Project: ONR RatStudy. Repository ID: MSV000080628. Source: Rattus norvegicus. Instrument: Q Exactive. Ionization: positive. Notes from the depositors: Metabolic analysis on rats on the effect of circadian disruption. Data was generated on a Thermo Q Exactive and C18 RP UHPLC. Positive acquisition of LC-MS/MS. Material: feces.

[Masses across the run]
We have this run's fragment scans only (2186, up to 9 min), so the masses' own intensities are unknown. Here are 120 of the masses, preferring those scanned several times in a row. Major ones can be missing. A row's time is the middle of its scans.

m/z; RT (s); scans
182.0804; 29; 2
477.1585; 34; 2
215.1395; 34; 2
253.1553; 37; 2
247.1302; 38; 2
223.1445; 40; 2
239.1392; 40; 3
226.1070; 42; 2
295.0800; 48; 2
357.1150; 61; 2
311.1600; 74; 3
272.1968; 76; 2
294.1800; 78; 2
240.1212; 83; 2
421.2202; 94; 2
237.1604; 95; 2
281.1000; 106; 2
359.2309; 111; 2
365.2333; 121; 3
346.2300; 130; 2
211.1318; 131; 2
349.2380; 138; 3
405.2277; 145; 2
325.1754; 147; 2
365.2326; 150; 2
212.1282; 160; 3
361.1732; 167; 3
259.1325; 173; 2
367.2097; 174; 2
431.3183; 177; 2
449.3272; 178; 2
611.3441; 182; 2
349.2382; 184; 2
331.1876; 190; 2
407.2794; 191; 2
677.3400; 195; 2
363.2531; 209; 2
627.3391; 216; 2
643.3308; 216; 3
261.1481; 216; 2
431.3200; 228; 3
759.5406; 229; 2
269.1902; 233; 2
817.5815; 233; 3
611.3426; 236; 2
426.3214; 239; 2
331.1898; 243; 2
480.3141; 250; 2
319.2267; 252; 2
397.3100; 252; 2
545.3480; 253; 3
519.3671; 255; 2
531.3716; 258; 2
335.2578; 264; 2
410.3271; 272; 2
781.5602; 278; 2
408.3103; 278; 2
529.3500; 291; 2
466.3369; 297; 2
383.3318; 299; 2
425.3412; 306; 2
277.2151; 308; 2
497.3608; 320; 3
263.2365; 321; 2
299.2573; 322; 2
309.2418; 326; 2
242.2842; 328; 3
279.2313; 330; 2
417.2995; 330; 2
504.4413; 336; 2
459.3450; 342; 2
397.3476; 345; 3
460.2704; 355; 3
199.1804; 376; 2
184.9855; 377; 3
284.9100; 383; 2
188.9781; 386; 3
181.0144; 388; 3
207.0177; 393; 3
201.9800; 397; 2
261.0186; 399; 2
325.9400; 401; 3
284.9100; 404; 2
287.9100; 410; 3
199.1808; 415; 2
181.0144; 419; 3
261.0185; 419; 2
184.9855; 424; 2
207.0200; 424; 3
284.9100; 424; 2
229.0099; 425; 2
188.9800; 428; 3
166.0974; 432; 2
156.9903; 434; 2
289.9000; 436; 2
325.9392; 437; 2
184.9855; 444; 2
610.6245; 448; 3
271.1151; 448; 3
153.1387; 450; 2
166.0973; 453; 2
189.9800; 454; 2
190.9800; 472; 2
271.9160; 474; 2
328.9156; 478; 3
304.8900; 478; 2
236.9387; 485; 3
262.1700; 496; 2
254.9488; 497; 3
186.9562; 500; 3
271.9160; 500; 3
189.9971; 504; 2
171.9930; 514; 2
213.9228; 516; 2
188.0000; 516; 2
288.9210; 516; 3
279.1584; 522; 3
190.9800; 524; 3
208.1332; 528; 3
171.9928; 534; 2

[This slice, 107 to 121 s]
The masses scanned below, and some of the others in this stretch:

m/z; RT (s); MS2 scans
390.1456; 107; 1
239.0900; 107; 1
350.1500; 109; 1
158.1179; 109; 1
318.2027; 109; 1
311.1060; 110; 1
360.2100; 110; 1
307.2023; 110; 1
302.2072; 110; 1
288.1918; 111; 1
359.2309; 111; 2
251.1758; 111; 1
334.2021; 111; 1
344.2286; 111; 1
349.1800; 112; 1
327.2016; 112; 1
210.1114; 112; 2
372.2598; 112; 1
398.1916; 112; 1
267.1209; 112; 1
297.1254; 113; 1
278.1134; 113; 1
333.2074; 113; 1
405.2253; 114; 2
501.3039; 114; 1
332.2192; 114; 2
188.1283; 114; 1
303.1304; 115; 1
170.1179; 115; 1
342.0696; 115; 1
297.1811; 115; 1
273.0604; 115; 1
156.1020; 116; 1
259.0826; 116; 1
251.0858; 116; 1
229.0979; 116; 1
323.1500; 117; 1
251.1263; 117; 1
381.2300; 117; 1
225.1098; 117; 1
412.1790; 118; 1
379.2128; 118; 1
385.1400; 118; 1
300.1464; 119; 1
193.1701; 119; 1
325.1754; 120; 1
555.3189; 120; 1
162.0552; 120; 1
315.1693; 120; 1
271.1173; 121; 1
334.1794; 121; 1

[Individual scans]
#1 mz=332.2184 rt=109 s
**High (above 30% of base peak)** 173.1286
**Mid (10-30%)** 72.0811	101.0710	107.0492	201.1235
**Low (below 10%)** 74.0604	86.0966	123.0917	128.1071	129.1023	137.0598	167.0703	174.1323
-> Ion C15H30N3O5+, likely [M+H]+ of C15H29N3O5; structure open.
Assigned peaks:
- m/z 201.1235 C9H17N2O3+
- m/z 173.1286 C8H17N2O2+
- m/z 167.0703 C9H11O3+
- m/z 129.1023 C6H13N2O+
- m/z 128.1071 C7H14NO+
- m/z 123.0917 C7H11N2+
- m/z 107.0492 C7H7O+
- m/z 101.0710 C4H9N2O+
- m/z 86.0966 C5H12N+
- m/z 74.0604 C3H8NO+
- m/z 72.0811 C4H10N+
Chance of each structure for C15H29N3O5 [M+H]+:
- Thr-Val-Leu, CC(C)CC(NC(=O)C(NC(=O)C(N)C(C)O)C(C)C)C(=O)O 0.20
- Thr-Val-Ile, CCC(C)C(NC(=O)C(NC(=O)C(N)C(C)O)C(C)C)C(=O)O 0.14
- none of these 0.66

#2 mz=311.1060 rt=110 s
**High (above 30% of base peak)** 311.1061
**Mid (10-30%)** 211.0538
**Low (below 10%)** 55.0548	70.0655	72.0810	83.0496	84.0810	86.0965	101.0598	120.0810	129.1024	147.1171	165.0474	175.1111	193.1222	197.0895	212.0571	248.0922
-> Mass differences fit C6H10O4 to 165.0474. Fragments with one fitting formula: 147.1171 C11H15+, 120.0810 C8H10N+, 86.0965 C5H12N+, 84.0810 C5H10N+, 72.0810 C4H10N+, 70.0655 C4H8N+, 55.0548 C4H7+. Tentative formulas, best first: C14H19N2O4S+ 0.31. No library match.

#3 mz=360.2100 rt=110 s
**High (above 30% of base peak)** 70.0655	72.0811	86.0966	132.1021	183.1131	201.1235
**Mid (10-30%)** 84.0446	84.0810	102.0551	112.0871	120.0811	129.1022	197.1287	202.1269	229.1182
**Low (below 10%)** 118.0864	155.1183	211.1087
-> Tentatively Glu-Val-Leu, CC(C)CC(NC(=O)C(NC(=O)C(N)CCC(=O)O)C(C)C)C(=O)O or a related isomer (C16H29N3O6, [M+H]+).
Assigned peaks:
- m/z 229.1182 C10H17N2O4+
- m/z 211.1087 C10H15N2O3+
- m/z 201.1235 C9H17N2O3+
- m/z 197.1287 C10H17N2O2+
- m/z 183.1131 C9H15N2O2+
- m/z 155.1183 C8H15N2O+
- m/z 132.1021 C6H14NO2+
- m/z 129.1022 C6H13N2O+
- m/z 120.0811 C8H10N+
- m/z 118.0864 C5H12NO2+
- m/z 112.0871 C5H10N3+
- m/z 102.0551 C4H8NO2+
- m/z 86.0966 C5H12N+
- m/z 84.0810 C5H10N+
- m/z 84.0446 C4H6NO+
- m/z 72.0811 C4H10N+
- m/z 70.0655 C4H8N+
Chance of each structure for C16H29N3O6 [M+H]+:
- Glu-Val-Leu, CC(C)CC(NC(=O)C(NC(=O)C(N)CCC(=O)O)C(C)C)C(=O)O 0.36
- Glu-Val-Ile, CCC(C)C(NC(=O)C(NC(=O)C(N)CCC(=O)O)C(C)C)C(=O)O 0.05
- none of these 0.59

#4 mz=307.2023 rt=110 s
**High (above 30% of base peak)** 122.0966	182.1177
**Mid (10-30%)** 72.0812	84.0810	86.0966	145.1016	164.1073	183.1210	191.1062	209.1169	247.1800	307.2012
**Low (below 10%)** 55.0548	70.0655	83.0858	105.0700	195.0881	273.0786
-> Ion C17H27N2O3+, likely [M+H]+ of C17H26N2O3; structure open. This scan alone may not settle the call.
Assigned peaks:
- m/z 307.2012 precursor
- m/z 247.1800 C15H23N2O+ loss of C2H4O2
- m/z 209.1169 C12H17O3+ loss of C5H10N2
- m/z 191.1062 C12H15O2+
- m/z 182.1177 C10H16NO2+
- m/z 164.1073 C10H14NO+
- m/z 145.1016 C11H13+
- m/z 122.0966 C8H12N+
- m/z 105.0700 C8H9+
- m/z 86.0966 C5H12N+
- m/z 84.0810 C5H10N+
- m/z 83.0858 C6H11+
- m/z 72.0812 C4H10N+
- m/z 70.0655 C4H8N+
- m/z 55.0548 C4H7+

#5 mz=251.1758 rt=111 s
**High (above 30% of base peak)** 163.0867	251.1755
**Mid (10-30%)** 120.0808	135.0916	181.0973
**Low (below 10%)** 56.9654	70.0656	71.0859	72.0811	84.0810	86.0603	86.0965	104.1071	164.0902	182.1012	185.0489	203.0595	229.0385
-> Ion C14H23N2O2+, likely [M+H]+ of C14H22N2O2; structure open.
Assigned peaks:
- m/z 251.1755 precursor
- m/z 181.0973 C9H13N2O2+ loss of C5H10
- m/z 163.0867 C9H11N2O+ loss of C5H12O
- m/z 135.0916 C8H11N2+
- m/z 120.0808 C8H10N+
- m/z 104.1071 C5H14NO+
- m/z 86.0965 C5H12N+
- m/z 86.0603 C4H8NO+
- m/z 84.0810 C5H10N+
- m/z 72.0811 C4H10N+
- m/z 71.0859 C5H11+
- m/z 70.0656 C4H8N+

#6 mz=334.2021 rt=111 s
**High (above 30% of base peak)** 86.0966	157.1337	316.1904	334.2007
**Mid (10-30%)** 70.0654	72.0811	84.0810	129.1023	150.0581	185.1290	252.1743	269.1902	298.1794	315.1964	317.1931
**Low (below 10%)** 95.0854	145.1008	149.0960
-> Tentatively Drotebanol, COc1ccc2c(c1OC)C13CCN(C)C(C2)C1(O)CCC(O)C3 (C19H27NO4, [M+H]+). Likely class: Phenanthrenes and derivatives.
Assigned peaks:
- m/z 334.2007 precursor
- m/z 316.1904 C19H26NO3+ loss of H2O
- m/z 298.1794 C19H24NO2+ loss of 2 H2O
- m/z 252.1743 C18H22N+
- m/z 149.0960 C10H13O+
- m/z 145.1008 C11H13+
- m/z 95.0854 C7H11+
- m/z 86.0966 C5H12N+
- m/z 84.0810 C5H10N+
- m/z 72.0811 C4H10N+
- m/z 70.0654 C4H8N+
Chance of each structure for C19H27NO4 [M+H]+:
- Drotebanol, COc1ccc2c(c1OC)C13CCN(C)C(C2)C1(O)CCC(O)C3 0.69
- none of these 0.31

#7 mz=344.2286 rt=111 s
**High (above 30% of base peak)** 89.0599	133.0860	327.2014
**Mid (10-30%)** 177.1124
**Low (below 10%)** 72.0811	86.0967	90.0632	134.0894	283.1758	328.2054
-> Tentatively heptaethylene glycol, OCCOCCOCCOCCOCCOCCOCCO (C14H30O8, [M+NH4]+). Likely class: Organooxygen compounds.
Assigned peaks:
- m/z 327.2014 C14H31O8+ loss of NH3
- m/z 177.1124 C8H17O4+
- m/z 133.0860 C6H13O3+
- m/z 89.0599 C4H9O2+
Chance of each structure for C14H30O8 [M+NH4]+:
- heptaethylene glycol, OCCOCCOCCOCCOCCOCCOCCO 0.70
- none of these 0.30

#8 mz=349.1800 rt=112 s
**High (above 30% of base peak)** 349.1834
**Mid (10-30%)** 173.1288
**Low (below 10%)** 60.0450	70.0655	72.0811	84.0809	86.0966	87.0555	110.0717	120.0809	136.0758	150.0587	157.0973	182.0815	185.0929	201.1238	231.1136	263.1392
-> Fragments with one fitting formula: 120.0809 C8H10N+, 87.0555 C3H7N2O+, 86.0966 C5H12N+, 84.0809 C5H10N+, 72.0811 C4H10N+, 70.0655 C4H8N+, 60.0450 C2H6NO+. Tentative formulas, best first: C15H29N2O5S+ 0.11. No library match.

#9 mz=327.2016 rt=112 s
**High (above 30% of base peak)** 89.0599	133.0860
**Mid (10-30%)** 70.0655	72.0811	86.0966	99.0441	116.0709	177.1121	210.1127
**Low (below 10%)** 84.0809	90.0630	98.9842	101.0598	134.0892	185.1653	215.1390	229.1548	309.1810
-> Appears at about the same time as scan 7, and the two masses fit one molecule, C14H30O8, as [M+NH4]+ there and [M+H]+ here. Going by this scan only: Fragments with one fitting formula: 116.0709 C5H10NO2+, 89.0599 C4H9O2+, 86.0966 C5H12N+, 84.0809 C5H10N+, 72.0811 C4H10N+, 70.0655 C4H8N+. Tentative formulas, best first: C15H27N4O4+ 0.10. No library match.

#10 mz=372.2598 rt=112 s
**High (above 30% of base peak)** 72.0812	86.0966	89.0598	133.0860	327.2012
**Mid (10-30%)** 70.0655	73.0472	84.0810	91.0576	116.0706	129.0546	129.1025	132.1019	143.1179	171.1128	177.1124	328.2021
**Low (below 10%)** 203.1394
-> Composition C16H38NO8+; not identified further. This scan alone may not settle the call.
Assigned peaks:
- m/z 327.2012 C14H31O8+ loss of C2H7N
- m/z 177.1124 C8H17O4+
- m/z 133.0860 C6H13O3+
- m/z 129.0546 C6H9O3+
- m/z 89.0598 C4H9O2+

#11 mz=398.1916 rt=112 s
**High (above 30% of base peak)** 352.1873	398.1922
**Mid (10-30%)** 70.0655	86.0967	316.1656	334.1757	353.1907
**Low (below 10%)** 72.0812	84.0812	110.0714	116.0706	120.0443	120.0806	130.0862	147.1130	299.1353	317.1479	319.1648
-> Ion formula probably C18H28N3O7+. This scan alone may not settle the call.
Assigned peaks:
- m/z 398.1922 precursor
- m/z 352.1873 C17H26N3O5+ loss of CH2O2
- m/z 334.1757 C17H24N3O4+ loss of CH2O2 + H2O
- m/z 319.1648 C17H23N2O4+ loss of CH5NO3
- m/z 317.1479 C17H21N2O4+
- m/z 316.1656 C17H22N3O3+
- m/z 147.1130 C6H15N2O2+
- m/z 120.0806 C8H10N+
- m/z 120.0443 C7H6NO+
- m/z 116.0706 C5H10NO2+
- m/z 110.0714 C5H8N3+
- m/z 86.0967 C5H12N+
- m/z 84.0812 C5H10N+
- m/z 72.0812 C4H10N+
- m/z 70.0655 C4H8N+

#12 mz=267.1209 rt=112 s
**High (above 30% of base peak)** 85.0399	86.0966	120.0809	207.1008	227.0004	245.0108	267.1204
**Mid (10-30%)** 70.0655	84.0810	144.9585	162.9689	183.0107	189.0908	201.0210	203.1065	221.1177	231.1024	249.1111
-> Mass differences fit H2O to 249.1111, C2H4O2 to 207.1008, CH2O2 + H2O to 203.1065. Fragments with one fitting formula: 120.0809 C8H10N+, 86.0966 C5H12N+, 85.0399 C3H5N2O+, 84.0810 C5H10N+, 70.0655 C4H8N+. No confident formula. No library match.

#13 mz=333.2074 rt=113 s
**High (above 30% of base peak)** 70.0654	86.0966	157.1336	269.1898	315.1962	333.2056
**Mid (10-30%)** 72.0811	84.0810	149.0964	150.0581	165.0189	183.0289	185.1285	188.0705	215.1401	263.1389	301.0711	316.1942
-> Mass differences fit H2O to 315.1962. Fragments with one fitting formula: 86.0966 C5H12N+, 84.0810 C5H10N+, 72.0811 C4H10N+, 70.0654 C4H8N+. No confident formula. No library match.

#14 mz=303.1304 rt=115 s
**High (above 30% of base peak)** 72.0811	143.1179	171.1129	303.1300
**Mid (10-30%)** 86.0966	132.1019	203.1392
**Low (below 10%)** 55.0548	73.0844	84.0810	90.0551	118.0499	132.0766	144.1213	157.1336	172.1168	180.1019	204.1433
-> Tentative formulas, best first: C11H19N4O6+ 0.56. Top candidate: [M+H]+ of C11H18N4O6. If C11H19N4O6+: peaks explained: 203.1392 C9H19N2O3+, 180.1019 C10H14NO2+, 171.1129 C8H15N2O2+, 157.1336 C8H17N2O+, 143.1179 C7H15N2O+, 132.1019 C6H14NO2+, 132.0766 C4H10N3O2+, 118.0499 C4H8NO3+, 90.0551 C3H8NO2+, 86.0966 C5H12N+, 84.0810 C5H10N+, 72.0811 C4H10N+, 55.0548 C4H7+. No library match.

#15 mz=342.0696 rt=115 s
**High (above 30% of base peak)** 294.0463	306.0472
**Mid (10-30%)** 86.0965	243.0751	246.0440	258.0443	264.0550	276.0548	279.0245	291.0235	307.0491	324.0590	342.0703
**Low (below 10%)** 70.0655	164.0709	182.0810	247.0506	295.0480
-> Mass differences fit H2O to 324.0590, 2 H2O to 306.0472. Fragments with one fitting formula: 86.0965 C5H12N+, 70.0655 C4H8N+. No confident formula. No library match.

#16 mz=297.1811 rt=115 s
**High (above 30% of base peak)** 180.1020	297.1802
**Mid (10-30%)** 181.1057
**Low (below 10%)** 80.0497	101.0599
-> Ion formula probably C15H25N2O4+. This scan alone may not settle the call.
Assigned peaks:
- m/z 297.1802 precursor
- m/z 180.1020 C10H14NO2+
- m/z 101.0599 C5H9O2+
- m/z 80.0497 C5H6N+

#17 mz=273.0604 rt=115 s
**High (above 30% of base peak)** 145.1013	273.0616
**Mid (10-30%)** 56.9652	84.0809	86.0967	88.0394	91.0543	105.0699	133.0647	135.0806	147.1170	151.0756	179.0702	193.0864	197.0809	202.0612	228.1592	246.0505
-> Ion formula probably C12H9N4O4+. This scan alone may not settle the call.

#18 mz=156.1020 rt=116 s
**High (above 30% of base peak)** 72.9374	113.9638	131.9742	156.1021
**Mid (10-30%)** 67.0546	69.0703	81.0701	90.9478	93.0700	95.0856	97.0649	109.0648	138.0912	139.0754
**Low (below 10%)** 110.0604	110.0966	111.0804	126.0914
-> Composition C8H14NO2+; not identified further.

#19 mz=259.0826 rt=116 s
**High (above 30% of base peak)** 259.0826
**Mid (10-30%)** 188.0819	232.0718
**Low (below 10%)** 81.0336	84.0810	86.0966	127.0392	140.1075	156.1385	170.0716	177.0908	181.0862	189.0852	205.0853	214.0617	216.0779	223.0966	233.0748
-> Ion C12H11N4O3+, likely [M+H]+ of C12H10N4O3; structure open. Likely class: Pteridines and derivatives.
Assigned peaks:
- m/z 259.0826 precursor
- m/z 232.0718 C11H10N3O3+ loss of HCN
- m/z 216.0779 C11H10N3O2+ loss of HNCO
- m/z 214.0617 C11H8N3O2+ loss of CH3NO
- m/z 205.0853 C10H11N3O2+•
- m/z 188.0819 C10H10N3O+ loss of C2HNO2
- m/z 177.0908 C9H11N3O+•
- m/z 170.0716 C10H8N3+ loss of C2H3NO3
- m/z 127.0392 C6H7O3+
- m/z 81.0336 C5H5O+
Chance of each structure for C12H10N4O3 [M+H]+:
- 8-methoxy-7-methyl-1H-benzo[g]pteridine-2,4-dione, COc1cc2nc3[nH]c(=O)[nH]c(=O)c3nc2cc1C 0.05
- Cc1cc2[nH]c3nc(=O)[nH]c(=O)c-3nc2c(O)c1C (in silico) 0.04
- 9-hydroxy-7,8-dimethyl-1H-benzo[g]pteridine-2,4-dione, Cc1cc2nc3c(=O)[nH]c(=O)nc-3[nH]c2c(O)c1C (in silico) 0.03
- none of these 0.88

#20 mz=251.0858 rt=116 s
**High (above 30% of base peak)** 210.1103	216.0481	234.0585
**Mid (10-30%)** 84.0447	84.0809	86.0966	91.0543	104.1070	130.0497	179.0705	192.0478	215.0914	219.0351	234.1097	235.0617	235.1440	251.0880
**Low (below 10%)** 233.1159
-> Ion formula probably C12H15N2O2S+. This scan alone may not settle the call.
Assigned peaks:
- m/z 251.0880 precursor
- m/z 234.0585 C12H12NO2S+ loss of NH3
- m/z 219.0351 C11H9NO2S+•
- m/z 216.0481 C12H10NOS+ loss of H2O + NH3
- m/z 192.0478 C10H10NOS+ loss of C2H5NO
- m/z 91.0543 C7H7+
- m/z 84.0809 C5H10N+
- m/z 84.0447 C4H6NO+

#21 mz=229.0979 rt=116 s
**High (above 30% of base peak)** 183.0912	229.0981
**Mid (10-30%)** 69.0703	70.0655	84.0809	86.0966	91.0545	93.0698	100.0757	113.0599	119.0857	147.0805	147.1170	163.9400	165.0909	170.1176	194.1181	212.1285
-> Ion formula probably C13H13N2O2+. This scan alone may not settle the call.

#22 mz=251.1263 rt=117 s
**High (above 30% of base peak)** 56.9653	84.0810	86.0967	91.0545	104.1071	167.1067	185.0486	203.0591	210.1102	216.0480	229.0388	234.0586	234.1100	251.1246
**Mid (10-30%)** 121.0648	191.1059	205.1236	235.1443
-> Mass differences fit C2H4O2 to 191.1059. Fragments with one fitting formula: 104.1071 C5H14NO+, 91.0545 C7H7+, 86.0967 C5H12N+, 84.0810 C5H10N+. No confident formula. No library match.

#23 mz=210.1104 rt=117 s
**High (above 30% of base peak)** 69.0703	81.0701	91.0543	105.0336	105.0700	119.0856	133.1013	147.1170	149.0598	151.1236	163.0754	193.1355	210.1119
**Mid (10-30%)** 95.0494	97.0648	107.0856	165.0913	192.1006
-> Ion C9H17NNaO3+, likely [M+Na]+ of C9H17NO3; structure open. Another ion of the same compound would help confirm this.
Assigned peaks:
- m/z 210.1119 precursor
- m/z 192.1006 C9H15NNaO2+ loss of H2O
- m/z 119.0856 C9H11+
- m/z 107.0856 C8H11+
- m/z 105.0700 C8H9+
- m/z 105.0336 C7H5O+
- m/z 97.0648 C6H9O+
- m/z 95.0494 C6H7O+
- m/z 91.0543 C7H7+
- m/z 81.0701 C6H9+
- m/z 69.0703 C5H9+

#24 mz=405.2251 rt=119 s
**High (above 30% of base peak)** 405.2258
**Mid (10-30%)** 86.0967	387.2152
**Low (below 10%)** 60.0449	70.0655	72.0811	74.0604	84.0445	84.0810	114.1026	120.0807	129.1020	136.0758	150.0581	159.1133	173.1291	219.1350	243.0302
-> Mass differences fit H2O to 387.2152. Fragments with one fitting formula: 120.0807 C8H10N+, 86.0967 C5H12N+, 84.0810 C5H10N+, 84.0445 C4H6NO+, 74.0604 C3H8NO+, 72.0811 C4H10N+, 70.0655 C4H8N+, 60.0449 C2H6NO+. Tentative formulas, best first: C18H33N2O8+ 0.12. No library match.

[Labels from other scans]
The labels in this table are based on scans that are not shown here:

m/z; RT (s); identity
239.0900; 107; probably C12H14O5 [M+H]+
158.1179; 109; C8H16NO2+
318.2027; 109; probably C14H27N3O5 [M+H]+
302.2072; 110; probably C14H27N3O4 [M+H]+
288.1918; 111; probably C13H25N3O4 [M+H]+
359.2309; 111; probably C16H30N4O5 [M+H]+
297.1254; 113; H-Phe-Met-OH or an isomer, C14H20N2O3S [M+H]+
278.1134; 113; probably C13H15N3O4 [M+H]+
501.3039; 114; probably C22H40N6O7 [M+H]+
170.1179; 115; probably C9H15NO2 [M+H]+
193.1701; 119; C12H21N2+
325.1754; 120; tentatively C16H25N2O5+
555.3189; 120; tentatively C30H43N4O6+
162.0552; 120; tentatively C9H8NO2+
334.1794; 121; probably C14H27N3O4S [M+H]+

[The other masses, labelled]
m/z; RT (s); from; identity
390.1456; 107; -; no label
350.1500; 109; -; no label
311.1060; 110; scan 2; no label
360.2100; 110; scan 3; tentatively Glu-Val-Leu or an isomer, C16H29N3O6 [M+H]+
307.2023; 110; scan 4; probably C17H26N2O3 [M+H]+
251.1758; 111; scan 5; probably C14H22N2O2 [M+H]+
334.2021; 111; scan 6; tentatively Drotebanol, C19H27NO4 [M+H]+
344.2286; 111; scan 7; tentatively heptaethylene glycol, C14H30O8 [M+NH4]+, usually a lab contaminant
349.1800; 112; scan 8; no label
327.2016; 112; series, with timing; probably [M+H]+ of the molecule that gives 344.2286 (tentatively heptaethylene glycol), usually a lab contaminant
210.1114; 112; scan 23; probably C9H17NO3 [M+Na]+
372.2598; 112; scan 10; probably C16H38NO8+, in a PEG-type series, so probably a contaminant
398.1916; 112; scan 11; tentatively C18H28N3O7+
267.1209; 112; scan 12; no label
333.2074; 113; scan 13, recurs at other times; no label (perhaps background, or a peak's tail)
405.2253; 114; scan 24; no label
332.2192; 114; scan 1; probably C15H29N3O5 [M+H]+
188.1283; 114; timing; probably [M+H]+ of the molecule that gives 210.1114 (C9H17NO3)
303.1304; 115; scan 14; no label
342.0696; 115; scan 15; no label
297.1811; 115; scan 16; tentatively C15H25N2O4+
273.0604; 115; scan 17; tentatively C12H9N4O4+
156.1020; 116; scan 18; probably C8H14NO2+
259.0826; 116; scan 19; probably C12H10N4O3 [M+H]+
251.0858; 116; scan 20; tentatively C12H15N2O2S+
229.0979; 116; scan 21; tentatively C13H13N2O2+
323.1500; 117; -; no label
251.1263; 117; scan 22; no label
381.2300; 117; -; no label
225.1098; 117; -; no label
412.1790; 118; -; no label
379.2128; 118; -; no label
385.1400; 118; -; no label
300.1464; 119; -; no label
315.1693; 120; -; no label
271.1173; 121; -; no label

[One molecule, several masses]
- At 111 s, 2 masses probably come from one molecule, tentatively heptaethylene glycol (C14H30O8), usually a lab contaminant: 344.2286 [M+NH4]+ and 327.2016 [M+H]+.
- At 112 s, 2 masses probably come from one molecule, C9H17NO3: 210.1114 [M+Na]+ and 188.1283 [M+H]+.